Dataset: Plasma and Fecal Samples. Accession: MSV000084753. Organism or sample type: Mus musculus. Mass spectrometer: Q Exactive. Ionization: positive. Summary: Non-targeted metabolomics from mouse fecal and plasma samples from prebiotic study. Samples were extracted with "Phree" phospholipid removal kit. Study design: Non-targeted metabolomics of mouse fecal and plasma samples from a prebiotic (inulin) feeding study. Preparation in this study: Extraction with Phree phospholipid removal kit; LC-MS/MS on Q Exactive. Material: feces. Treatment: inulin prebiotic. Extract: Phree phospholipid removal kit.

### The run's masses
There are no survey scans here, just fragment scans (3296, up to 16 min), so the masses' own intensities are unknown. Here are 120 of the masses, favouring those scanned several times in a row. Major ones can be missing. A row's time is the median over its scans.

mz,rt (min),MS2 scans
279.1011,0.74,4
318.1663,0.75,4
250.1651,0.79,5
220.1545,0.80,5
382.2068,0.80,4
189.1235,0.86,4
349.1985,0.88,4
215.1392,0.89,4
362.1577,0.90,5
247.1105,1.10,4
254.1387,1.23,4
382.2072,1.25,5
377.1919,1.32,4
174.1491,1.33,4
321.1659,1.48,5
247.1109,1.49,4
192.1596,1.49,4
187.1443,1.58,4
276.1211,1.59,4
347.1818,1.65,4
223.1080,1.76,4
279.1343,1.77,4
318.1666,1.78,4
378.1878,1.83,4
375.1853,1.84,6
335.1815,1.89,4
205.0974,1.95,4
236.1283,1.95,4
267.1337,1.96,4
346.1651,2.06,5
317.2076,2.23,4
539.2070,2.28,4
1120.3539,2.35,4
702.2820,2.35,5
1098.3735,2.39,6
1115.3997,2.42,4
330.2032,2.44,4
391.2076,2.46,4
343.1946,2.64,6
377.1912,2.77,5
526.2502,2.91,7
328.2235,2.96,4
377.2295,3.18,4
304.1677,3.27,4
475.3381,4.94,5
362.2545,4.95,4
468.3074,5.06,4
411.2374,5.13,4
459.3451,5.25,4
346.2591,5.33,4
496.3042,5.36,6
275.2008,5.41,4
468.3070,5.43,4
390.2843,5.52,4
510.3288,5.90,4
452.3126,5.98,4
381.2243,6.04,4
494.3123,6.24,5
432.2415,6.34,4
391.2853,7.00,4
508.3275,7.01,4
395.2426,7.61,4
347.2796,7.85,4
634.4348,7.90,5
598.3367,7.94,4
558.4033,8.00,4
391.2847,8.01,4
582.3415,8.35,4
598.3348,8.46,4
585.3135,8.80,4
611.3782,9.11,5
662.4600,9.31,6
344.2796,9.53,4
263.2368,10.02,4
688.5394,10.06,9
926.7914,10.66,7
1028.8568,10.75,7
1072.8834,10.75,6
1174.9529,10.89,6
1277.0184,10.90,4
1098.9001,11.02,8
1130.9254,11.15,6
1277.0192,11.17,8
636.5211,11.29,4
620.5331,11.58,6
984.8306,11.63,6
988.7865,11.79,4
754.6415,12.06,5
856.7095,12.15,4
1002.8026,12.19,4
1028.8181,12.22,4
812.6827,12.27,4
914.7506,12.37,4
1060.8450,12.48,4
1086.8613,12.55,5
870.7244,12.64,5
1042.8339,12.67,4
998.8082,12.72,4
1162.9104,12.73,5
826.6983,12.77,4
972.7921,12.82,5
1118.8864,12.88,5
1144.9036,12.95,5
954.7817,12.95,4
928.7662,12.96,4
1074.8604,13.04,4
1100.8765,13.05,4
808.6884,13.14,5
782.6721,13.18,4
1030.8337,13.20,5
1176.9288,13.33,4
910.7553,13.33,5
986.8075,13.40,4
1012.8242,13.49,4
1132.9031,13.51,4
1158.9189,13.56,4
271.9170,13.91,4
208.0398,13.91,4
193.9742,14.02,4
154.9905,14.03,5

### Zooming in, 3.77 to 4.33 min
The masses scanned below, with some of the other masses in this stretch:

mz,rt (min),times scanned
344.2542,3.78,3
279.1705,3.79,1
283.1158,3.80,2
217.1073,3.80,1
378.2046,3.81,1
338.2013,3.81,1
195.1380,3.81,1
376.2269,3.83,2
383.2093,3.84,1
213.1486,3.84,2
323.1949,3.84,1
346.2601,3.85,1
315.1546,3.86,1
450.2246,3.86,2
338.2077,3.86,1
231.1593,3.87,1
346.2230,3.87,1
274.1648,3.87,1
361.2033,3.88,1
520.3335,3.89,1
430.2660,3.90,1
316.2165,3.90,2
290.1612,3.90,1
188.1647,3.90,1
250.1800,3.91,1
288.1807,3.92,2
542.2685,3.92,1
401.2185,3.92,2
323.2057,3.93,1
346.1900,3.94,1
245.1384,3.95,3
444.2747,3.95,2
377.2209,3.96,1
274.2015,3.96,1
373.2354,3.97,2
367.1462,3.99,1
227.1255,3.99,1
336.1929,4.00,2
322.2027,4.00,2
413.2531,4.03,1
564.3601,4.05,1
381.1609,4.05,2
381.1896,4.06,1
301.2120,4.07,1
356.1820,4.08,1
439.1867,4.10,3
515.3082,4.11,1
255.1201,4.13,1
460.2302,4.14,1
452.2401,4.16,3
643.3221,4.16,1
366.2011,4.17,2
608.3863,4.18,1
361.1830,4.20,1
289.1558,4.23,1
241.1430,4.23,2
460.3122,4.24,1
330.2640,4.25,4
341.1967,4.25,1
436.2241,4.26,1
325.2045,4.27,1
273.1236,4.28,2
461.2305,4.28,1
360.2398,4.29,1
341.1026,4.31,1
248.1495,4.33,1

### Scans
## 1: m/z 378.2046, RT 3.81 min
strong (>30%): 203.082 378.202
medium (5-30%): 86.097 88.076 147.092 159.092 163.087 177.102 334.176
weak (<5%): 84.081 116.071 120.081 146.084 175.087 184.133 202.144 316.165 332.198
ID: By mass alone: 159.092 C10H11N2+, 147.092 C9H11N2+, 120.081 C8H10N+, 116.071 C5H10NO2+, 88.076 C4H10NO+, 86.097 C5H12N+, 84.081 C5H10N+.

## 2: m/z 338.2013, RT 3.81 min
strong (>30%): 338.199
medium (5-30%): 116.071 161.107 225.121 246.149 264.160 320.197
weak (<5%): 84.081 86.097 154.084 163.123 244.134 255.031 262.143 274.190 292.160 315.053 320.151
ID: Mass differences fit C2H6O to 292.160. By mass alone: 163.123 C10H15N2+, 161.107 C10H13N2+, 116.071 C5H10NO2+, 86.097 C5H12N+, 84.081 C5H10N+.

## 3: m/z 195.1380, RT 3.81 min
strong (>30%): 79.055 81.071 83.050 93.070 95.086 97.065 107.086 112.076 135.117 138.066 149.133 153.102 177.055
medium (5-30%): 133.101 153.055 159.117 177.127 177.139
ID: Composition C12H19O2+; not identified further. Confidence 1.00.
Fragment ions: 79.055 = C6H7+ | 81.071 = C6H9+ | 83.050 = C5H7O+ | 93.070 = C7H9+ | 95.086 = C7H11+ | 97.065 = C6H9O+ | 107.086 = C8H11+ | 133.101 = C10H13+ | 135.117 = C10H15+ | 149.133 = C11H17+ | 159.117 = C12H15+ | 177.127 = C12H17O+

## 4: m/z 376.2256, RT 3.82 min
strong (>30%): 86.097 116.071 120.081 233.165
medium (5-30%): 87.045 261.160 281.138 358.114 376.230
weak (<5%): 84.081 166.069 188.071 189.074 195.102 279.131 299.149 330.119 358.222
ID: Formula candidates: C17H34N3O4S+ 0.09. By mass alone: 120.081 C8H10N+, 116.071 C5H10NO2+, 87.045 C4H7O2+, 86.097 C5H12N+.

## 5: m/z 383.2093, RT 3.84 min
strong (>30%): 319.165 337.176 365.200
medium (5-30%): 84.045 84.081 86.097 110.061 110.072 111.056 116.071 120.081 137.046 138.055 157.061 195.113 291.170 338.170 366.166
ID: Mass differences fit H2O to 365.200. By mass alone: 157.061 C6H9N2O3+, 120.081 C8H10N+, 116.071 C5H10NO2+, 111.056 C5H7N2O+, 110.061 C6H8NO+, 86.097 C5H12N+, 84.081 C5H10N+, 84.045 C4H6NO+.

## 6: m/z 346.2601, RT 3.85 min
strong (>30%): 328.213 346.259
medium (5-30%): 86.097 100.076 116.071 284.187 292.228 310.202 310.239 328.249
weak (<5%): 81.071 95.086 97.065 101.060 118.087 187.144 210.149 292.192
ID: Ion formula probably C18H36NO5+. This scan alone may not settle the call.

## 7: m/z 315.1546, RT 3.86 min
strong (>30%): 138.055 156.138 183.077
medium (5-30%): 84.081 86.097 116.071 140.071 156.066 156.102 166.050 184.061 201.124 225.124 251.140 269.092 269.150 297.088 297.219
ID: C14H23N2O6+; most likely C14H22N2O6 as [M+H]+. No structure assigned. Confidence 0.92.
Fragment ions: 84.081 = C5H10N+ | 86.097 = C5H12N+ | 116.071 = C5H10NO2+ | 138.055 = C7H8NO2+ | 140.071 = C7H10NO2+ | 156.066 = C7H10NO3+ | 156.102 = C8H14NO2+ | 156.138 = C9H18NO+ | 166.050 = C8H8NO3+ | 183.077 = C8H11N2O3+ | 184.061 = C8H10NO4+ | 201.124 = C9H17N2O3+ | 225.124 = C11H17N2O3+ | 251.140 = C13H19N2O3+ | 269.150 = C13H21N2O4+

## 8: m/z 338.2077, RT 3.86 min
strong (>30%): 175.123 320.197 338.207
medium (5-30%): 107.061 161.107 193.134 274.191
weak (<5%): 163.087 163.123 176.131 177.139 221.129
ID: C17H28N3O4+; most likely C17H27N3O4 as [M+H]+. No structure assigned. Confidence 0.86. Likely class: Carboxylic acids and derivatives.
Fragment ions: 107.061 = C6H7N2+ | 161.107 = C10H13N2+ | 175.123 = C11H15N2+ | 177.139 = C11H17N2+ | 193.134 = C11H17N2O+ | 274.191 = C16H24N3O+ | 320.197 = C17H26N3O3+ | 338.207 = C17H28N3O4+ (precursor)

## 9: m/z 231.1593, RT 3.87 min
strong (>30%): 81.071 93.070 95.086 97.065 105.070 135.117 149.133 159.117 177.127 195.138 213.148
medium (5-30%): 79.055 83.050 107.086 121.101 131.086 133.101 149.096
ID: C12H23O4+; most likely C12H22O4 as [M+H]+. No structure assigned. Confidence 0.84.
Fragment ions: 79.055 = C6H7+ | 81.071 = C6H9+ | 83.050 = C5H7O+ | 93.070 = C7H9+ | 95.086 = C7H11+ | 97.065 = C6H9O+ | 105.070 = C8H9+ | 107.086 = C8H11+ | 121.101 = C9H13+ | 131.086 = C10H11+ | 133.101 = C10H13+ | 135.117 = C10H15+ | 149.096 = C10H13O+ | 149.133 = C11H17+ | 159.117 = C12H15+ | 177.127 = C12H17O+ | 195.138 = C12H19O2+ | 213.148 = C12H21O3+
Possible structures for C12H22O4 [M+H]+ (probability): Dodecanedioic acid, O=C(O)CCCCCCCCCCC(=O)O 26% | not listed 74%

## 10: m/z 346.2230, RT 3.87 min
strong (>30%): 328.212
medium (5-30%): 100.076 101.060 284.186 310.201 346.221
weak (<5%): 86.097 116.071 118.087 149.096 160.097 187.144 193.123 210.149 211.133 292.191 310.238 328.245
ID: C17H32NO6+; most likely C17H31NO6 as [M+H]+. No structure assigned. Confidence 0.84.
Fragment ions: 86.097 = C5H12N+ | 100.076 = C5H10NO+ | 101.060 = C5H9O2+ | 160.097 = C7H14NO3+ | 210.149 = C12H20NO2+ | 284.186 = C15H26NO4+ | 292.191 = C17H26NO3+ | 310.201 = C17H28NO4+ | 328.212 = C17H30NO5+ | 346.221 = C17H32NO6+ (precursor)

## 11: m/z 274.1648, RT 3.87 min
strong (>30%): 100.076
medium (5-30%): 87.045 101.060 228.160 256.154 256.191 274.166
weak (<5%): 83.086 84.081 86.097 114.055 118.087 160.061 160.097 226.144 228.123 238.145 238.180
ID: C13H24NO5+; most likely C13H23NO5 as [M+H]+. No structure assigned. Confidence 0.92.
Fragment ions: 87.045 = C4H7O2+ | 100.076 = C5H10NO+ | 101.060 = C5H9O2+ | 160.061 = C6H10NO4+ | 226.144 = C12H20NO3+ | 228.123 = C11H18NO4+ | 228.160 = C12H22NO3+ | 256.154 = C13H22NO4+ | 274.166 = C13H24NO5+ (precursor)

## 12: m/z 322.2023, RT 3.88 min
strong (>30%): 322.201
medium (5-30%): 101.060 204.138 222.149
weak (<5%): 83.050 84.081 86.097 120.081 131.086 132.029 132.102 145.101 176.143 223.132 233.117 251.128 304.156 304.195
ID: Ion formula probably C18H28NO4+. This scan alone may not settle the call. Confidence 0.84.
Fragment ions: 83.050 = C5H7O+ | 84.081 = C5H10N+ | 86.097 = C5H12N+ | 101.060 = C5H9O2+ | 131.086 = C10H11+ | 132.029 = C4H6NO4+ | 132.102 = C6H14NO2+ | 145.101 = C11H13+ | 176.143 = C12H18N+ | 204.138 = C13H18NO+ | 222.149 = C13H20NO2+ | 223.132 = C13H19O3+ | 251.128 = C14H19O4+ | 322.201 = C18H28NO4+ (precursor)

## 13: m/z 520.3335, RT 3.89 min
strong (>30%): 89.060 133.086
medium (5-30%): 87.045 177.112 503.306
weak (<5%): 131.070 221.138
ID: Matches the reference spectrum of undecaethylene glycol. Formula C22H46O12, ion [M+NH4]+, structure OCCOCCOCCOCCOCCOCCOCCOCCOCCOCCOCCO. No standard was run, so an isomer is possible.
Fragment ions: 87.045 = C4H7O2+ | 89.060 = C4H9O2+ (*CCOCCO) | 131.070 = C6H11O3+ | 133.086 = C6H13O3+ (*CCOCCOCCO) | 177.112 = C8H17O4+ (*CCOCCOCCOCCO) | 221.138 = C10H21O5+ (*CCOCCOCCOCCOCCO) | 503.306 = C22H47O12+

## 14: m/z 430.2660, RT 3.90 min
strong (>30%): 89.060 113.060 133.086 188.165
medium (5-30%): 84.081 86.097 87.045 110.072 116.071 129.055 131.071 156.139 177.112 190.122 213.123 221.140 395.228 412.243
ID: Composition C18H40NO10+; not identified further. Confidence 0.97.
Fragment ions: 87.045 = C4H7O2+ | 89.060 = C4H9O2+ | 113.060 = C6H9O2+ | 129.055 = C6H9O3+ | 131.071 = C6H11O3+ | 133.086 = C6H13O3+ | 156.139 = C9H18NO+ | 177.112 = C8H17O4+ | 188.165 = C10H22NO2+ | 190.122 = C12H16NO+ | 221.140 = C10H21O5+ | 395.228 = C18H35O9+

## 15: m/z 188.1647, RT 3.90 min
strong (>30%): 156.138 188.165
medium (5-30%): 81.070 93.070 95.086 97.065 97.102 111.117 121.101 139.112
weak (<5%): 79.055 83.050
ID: Composition C10H22NO2+; not identified further. Confidence 1.00.
Fragment ions: 81.070 = C6H9+ | 93.070 = C7H9+ | 95.086 = C7H11+ | 97.065 = C6H9O+ | 97.102 = C7H13+ | 111.117 = C8H15+ | 121.101 = C9H13+ | 139.112 = C9H15O+ | 156.138 = C9H18NO+ | 188.165 = C10H22NO2+ (precursor)

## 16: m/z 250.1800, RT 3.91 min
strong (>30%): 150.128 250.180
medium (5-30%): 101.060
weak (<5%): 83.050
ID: C15H24NO2+; most likely C15H23NO2 as [M+H]+. No structure assigned. Confidence 0.78.
Fragment ions: 83.050 = C5H7O+ | 101.060 = C5H9O2+ | 150.128 = C10H16N+ | 250.180 = C15H24NO2+ (precursor)

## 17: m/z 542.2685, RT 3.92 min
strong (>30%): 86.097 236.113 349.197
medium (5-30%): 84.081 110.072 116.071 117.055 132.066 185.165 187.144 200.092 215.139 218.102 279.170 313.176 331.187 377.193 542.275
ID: C25H40N3O10+; most likely C25H39N3O10 as [M+H]+. No structure assigned. Confidence 0.97.
Fragment ions: 84.081 = C5H10N+ | 86.097 = C5H12N+ | 110.072 = C5H8N3+ | 116.071 = C5H10NO2+ | 117.055 = C5H9O3+ | 132.066 = C5H10NO3+ | 185.165 = C10H21N2O+ | 187.144 = C9H19N2O2+ | 200.092 = C9H14NO4+ | 215.139 = C10H19N2O3+ | 218.102 = C9H16NO5+ | 236.113 = C9H18NO6+ | 279.170 = C15H23N2O3+ | 313.176 = C15H25N2O5+ | 331.187 = C15H27N2O6+ | 349.197 = C15H29N2O7+ | 377.193 = C16H29N2O8+ | 542.275 = C25H40N3O10+ (precursor)
Possible structures for C25H39N3O10 [M+H]+ (probability): CCC(C)C(NC(=O)C(NCC(=O)C(O)C(O)C(O)CO)C(C)O)C(=O)NC(Cc1ccccc1)C(=O)O (in silico) 8% | CC(C)CC(NC(=O)C(NCC(=O)C(O)C(O)C(O)CO)C(C)O)C(=O)NC(Cc1ccccc1)C(=O)O (in silico) 7% | not listed 85%

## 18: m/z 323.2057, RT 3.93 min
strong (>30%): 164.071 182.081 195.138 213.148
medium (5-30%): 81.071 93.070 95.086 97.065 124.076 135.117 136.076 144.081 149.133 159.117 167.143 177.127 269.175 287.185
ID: Mass differences fit 2 H2O to 287.185, 3 H2O to 269.175. By mass alone: 159.117 C12H15+, 149.133 C11H17+, 135.117 C10H15+, 97.065 C6H9O+, 95.086 C7H11+, 93.070 C7H9+, 81.071 C6H9+.

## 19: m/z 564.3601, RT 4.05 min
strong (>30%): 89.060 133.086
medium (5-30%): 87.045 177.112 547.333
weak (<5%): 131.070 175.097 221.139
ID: C24H50O13, seen as [M+NH4]+. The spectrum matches dodecaethylene glycol, OCCOCCOCCOCCOCCOCCOCCOCCOCCOCCOCCOCCO (MSI level 2). Isomers are not excluded.
Fragment ions: 87.045 = C4H7O2+ | 89.060 = C4H9O2+ (*CCOCCO) | 131.070 = C6H11O3+ | 133.086 = C6H13O3+ (*CCOCCOCCO) | 175.097 = C8H15O4+ | 177.112 = C8H17O4+ (*CCOCCOCCOCCO) | 221.139 = C10H21O5+ (*CCOCCOCCOCCOCCO) | 547.333 = C24H51O13+

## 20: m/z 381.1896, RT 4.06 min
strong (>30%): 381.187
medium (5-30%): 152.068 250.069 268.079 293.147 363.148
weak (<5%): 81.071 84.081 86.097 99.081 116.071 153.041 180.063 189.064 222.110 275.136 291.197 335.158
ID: By mass alone: 116.071 C5H10NO2+, 99.081 C6H11O+, 86.097 C5H12N+, 84.081 C5H10N+, 81.071 C6H9+.

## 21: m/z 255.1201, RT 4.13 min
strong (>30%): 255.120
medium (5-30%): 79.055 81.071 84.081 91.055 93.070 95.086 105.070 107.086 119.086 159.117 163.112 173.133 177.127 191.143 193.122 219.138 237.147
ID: By mass alone: 119.086 C9H11+, 105.070 C8H9+, 95.086 C7H11+, 93.070 C7H9+, 91.055 C7H7+, 81.071 C6H9+, 79.055 C6H7+.

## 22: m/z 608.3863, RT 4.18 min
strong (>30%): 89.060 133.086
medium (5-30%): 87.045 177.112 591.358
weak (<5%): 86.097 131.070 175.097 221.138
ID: C26H54O14, [M+NH4]+: HO-PEG13-OH or an isomer (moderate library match). OCCOCCOCCOCCOCCOCCOCCOCCOCCOCCOCCOCCOCCO.
Fragment ions: 87.045 = C4H7O2+ | 89.060 = C4H9O2+ | 133.086 = C6H13O3+ | 177.112 = C8H17O4+ | 221.138 = C10H21O5+

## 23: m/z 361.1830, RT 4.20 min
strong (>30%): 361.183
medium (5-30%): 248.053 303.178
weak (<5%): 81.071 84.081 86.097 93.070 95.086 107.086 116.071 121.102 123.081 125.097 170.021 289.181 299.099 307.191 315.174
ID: By mass alone: 125.097 C8H13O+, 123.081 C8H11O+, 121.102 C9H13+, 116.071 C5H10NO2+, 107.086 C8H11+, 95.086 C7H11+, 93.070 C7H9+, 86.097 C5H12N+, 84.081 C5H10N+, 81.071 C6H9+.

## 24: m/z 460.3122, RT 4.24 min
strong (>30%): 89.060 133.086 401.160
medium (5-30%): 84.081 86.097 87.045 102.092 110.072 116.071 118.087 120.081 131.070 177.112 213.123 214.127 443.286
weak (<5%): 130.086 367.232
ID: C20H46NO10+; most likely C20H42O10 as [M+NH4]+. No structure assigned. This scan alone may not settle the call. Confidence 0.74.
Fragment ions: 87.045 = C4H7O2+ | 89.060 = C4H9O2+ | 131.070 = C6H11O3+ | 133.086 = C6H13O3+ | 177.112 = C8H17O4+ | 367.232 = C17H35O8+ | 443.286 = C20H43O10+
Possible structures for C20H42O10 [M+NH4]+ (probability): PEG-10EO, CCOCCOCCOCCOCCOCCOCCOCCOCCOCCO 26% | OCCOCCOCCOCCOCCCCOCCOCCOCCOCCO 20% | not listed 54%

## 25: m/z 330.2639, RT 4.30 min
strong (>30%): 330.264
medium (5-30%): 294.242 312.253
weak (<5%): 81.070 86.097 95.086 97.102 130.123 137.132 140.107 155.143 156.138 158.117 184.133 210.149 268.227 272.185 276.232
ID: C18H36NO4+; most likely C18H35NO4 as [M+H]+. No structure assigned. Confidence 0.85.
Fragment ions: 81.070 = C6H9+ | 86.097 = C5H12N+ | 95.086 = C7H11+ | 97.102 = C7H13+ | 137.132 = C10H17+ | 140.107 = C8H14NO+ | 155.143 = C10H19O+ | 158.117 = C8H16NO2+ | 268.227 = C16H30NO2+ | 276.232 = C18H30NO+ | 294.242 = C18H32NO2+ | 312.253 = C18H34NO3+ | 330.264 = C18H36NO4+ (precursor)

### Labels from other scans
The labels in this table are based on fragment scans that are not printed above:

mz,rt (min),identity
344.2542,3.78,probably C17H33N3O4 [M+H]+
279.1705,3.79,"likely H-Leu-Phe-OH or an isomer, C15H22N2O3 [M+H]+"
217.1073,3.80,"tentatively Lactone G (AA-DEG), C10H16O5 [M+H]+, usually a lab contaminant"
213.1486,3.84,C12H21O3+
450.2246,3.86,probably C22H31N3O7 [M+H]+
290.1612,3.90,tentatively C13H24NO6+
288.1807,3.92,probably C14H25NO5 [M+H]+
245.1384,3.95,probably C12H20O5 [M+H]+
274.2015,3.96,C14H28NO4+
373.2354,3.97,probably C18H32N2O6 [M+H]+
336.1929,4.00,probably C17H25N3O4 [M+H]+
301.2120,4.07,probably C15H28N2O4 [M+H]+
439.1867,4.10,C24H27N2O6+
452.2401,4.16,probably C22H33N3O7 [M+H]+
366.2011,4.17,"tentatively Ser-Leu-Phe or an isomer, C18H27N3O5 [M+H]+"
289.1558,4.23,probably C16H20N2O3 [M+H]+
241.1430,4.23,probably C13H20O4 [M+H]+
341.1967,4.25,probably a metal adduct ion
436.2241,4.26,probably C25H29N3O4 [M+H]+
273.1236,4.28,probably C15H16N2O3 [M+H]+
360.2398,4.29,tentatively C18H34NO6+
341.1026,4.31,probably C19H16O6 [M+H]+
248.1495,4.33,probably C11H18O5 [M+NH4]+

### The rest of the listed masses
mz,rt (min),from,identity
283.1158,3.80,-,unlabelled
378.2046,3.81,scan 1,unlabelled
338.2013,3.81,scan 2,unlabelled
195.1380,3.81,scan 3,C12H19O2+
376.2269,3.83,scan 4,unlabelled
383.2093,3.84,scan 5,unlabelled
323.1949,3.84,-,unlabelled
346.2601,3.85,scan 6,tentatively C18H36NO5+
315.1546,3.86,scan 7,probably C14H22N2O6 [M+H]+
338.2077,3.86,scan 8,probably C17H27N3O4 [M+H]+
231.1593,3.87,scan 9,probably C12H22O4 [M+H]+
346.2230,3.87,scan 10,probably C17H31NO6 [M+H]+
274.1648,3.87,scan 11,probably C13H23NO5 [M+H]+
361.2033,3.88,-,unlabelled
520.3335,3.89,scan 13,"putatively undecaethylene glycol, C22H46O12 [M+NH4]+, usually a lab contaminant"
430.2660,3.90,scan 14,C18H40NO10+
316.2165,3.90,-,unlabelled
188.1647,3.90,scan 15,C10H22NO2+
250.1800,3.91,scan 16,probably C15H23NO2 [M+H]+
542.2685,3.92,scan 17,probably C25H39N3O10 [M+H]+
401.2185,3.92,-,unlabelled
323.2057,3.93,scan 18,unlabelled
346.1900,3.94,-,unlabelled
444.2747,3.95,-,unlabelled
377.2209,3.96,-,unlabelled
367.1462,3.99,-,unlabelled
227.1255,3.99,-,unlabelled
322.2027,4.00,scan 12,tentatively C18H28NO4+
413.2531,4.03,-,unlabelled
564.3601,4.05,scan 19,"putatively dodecaethylene glycol, C24H50O13 [M+NH4]+, usually a lab contaminant"
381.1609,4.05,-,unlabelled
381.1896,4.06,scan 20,unlabelled
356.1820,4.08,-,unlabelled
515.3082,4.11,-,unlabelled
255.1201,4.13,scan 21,unlabelled
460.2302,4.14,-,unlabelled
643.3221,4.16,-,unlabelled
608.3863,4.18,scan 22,"tentatively HO-PEG13-OH or an isomer, C26H54O14 [M+NH4]+, usually a lab contaminant"
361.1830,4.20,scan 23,unlabelled
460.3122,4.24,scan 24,probably C20H42O10 [M+NH4]+
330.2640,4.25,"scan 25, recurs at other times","probably C18H35NO4 [M+H]+ (perhaps background, or a peak's tail)"
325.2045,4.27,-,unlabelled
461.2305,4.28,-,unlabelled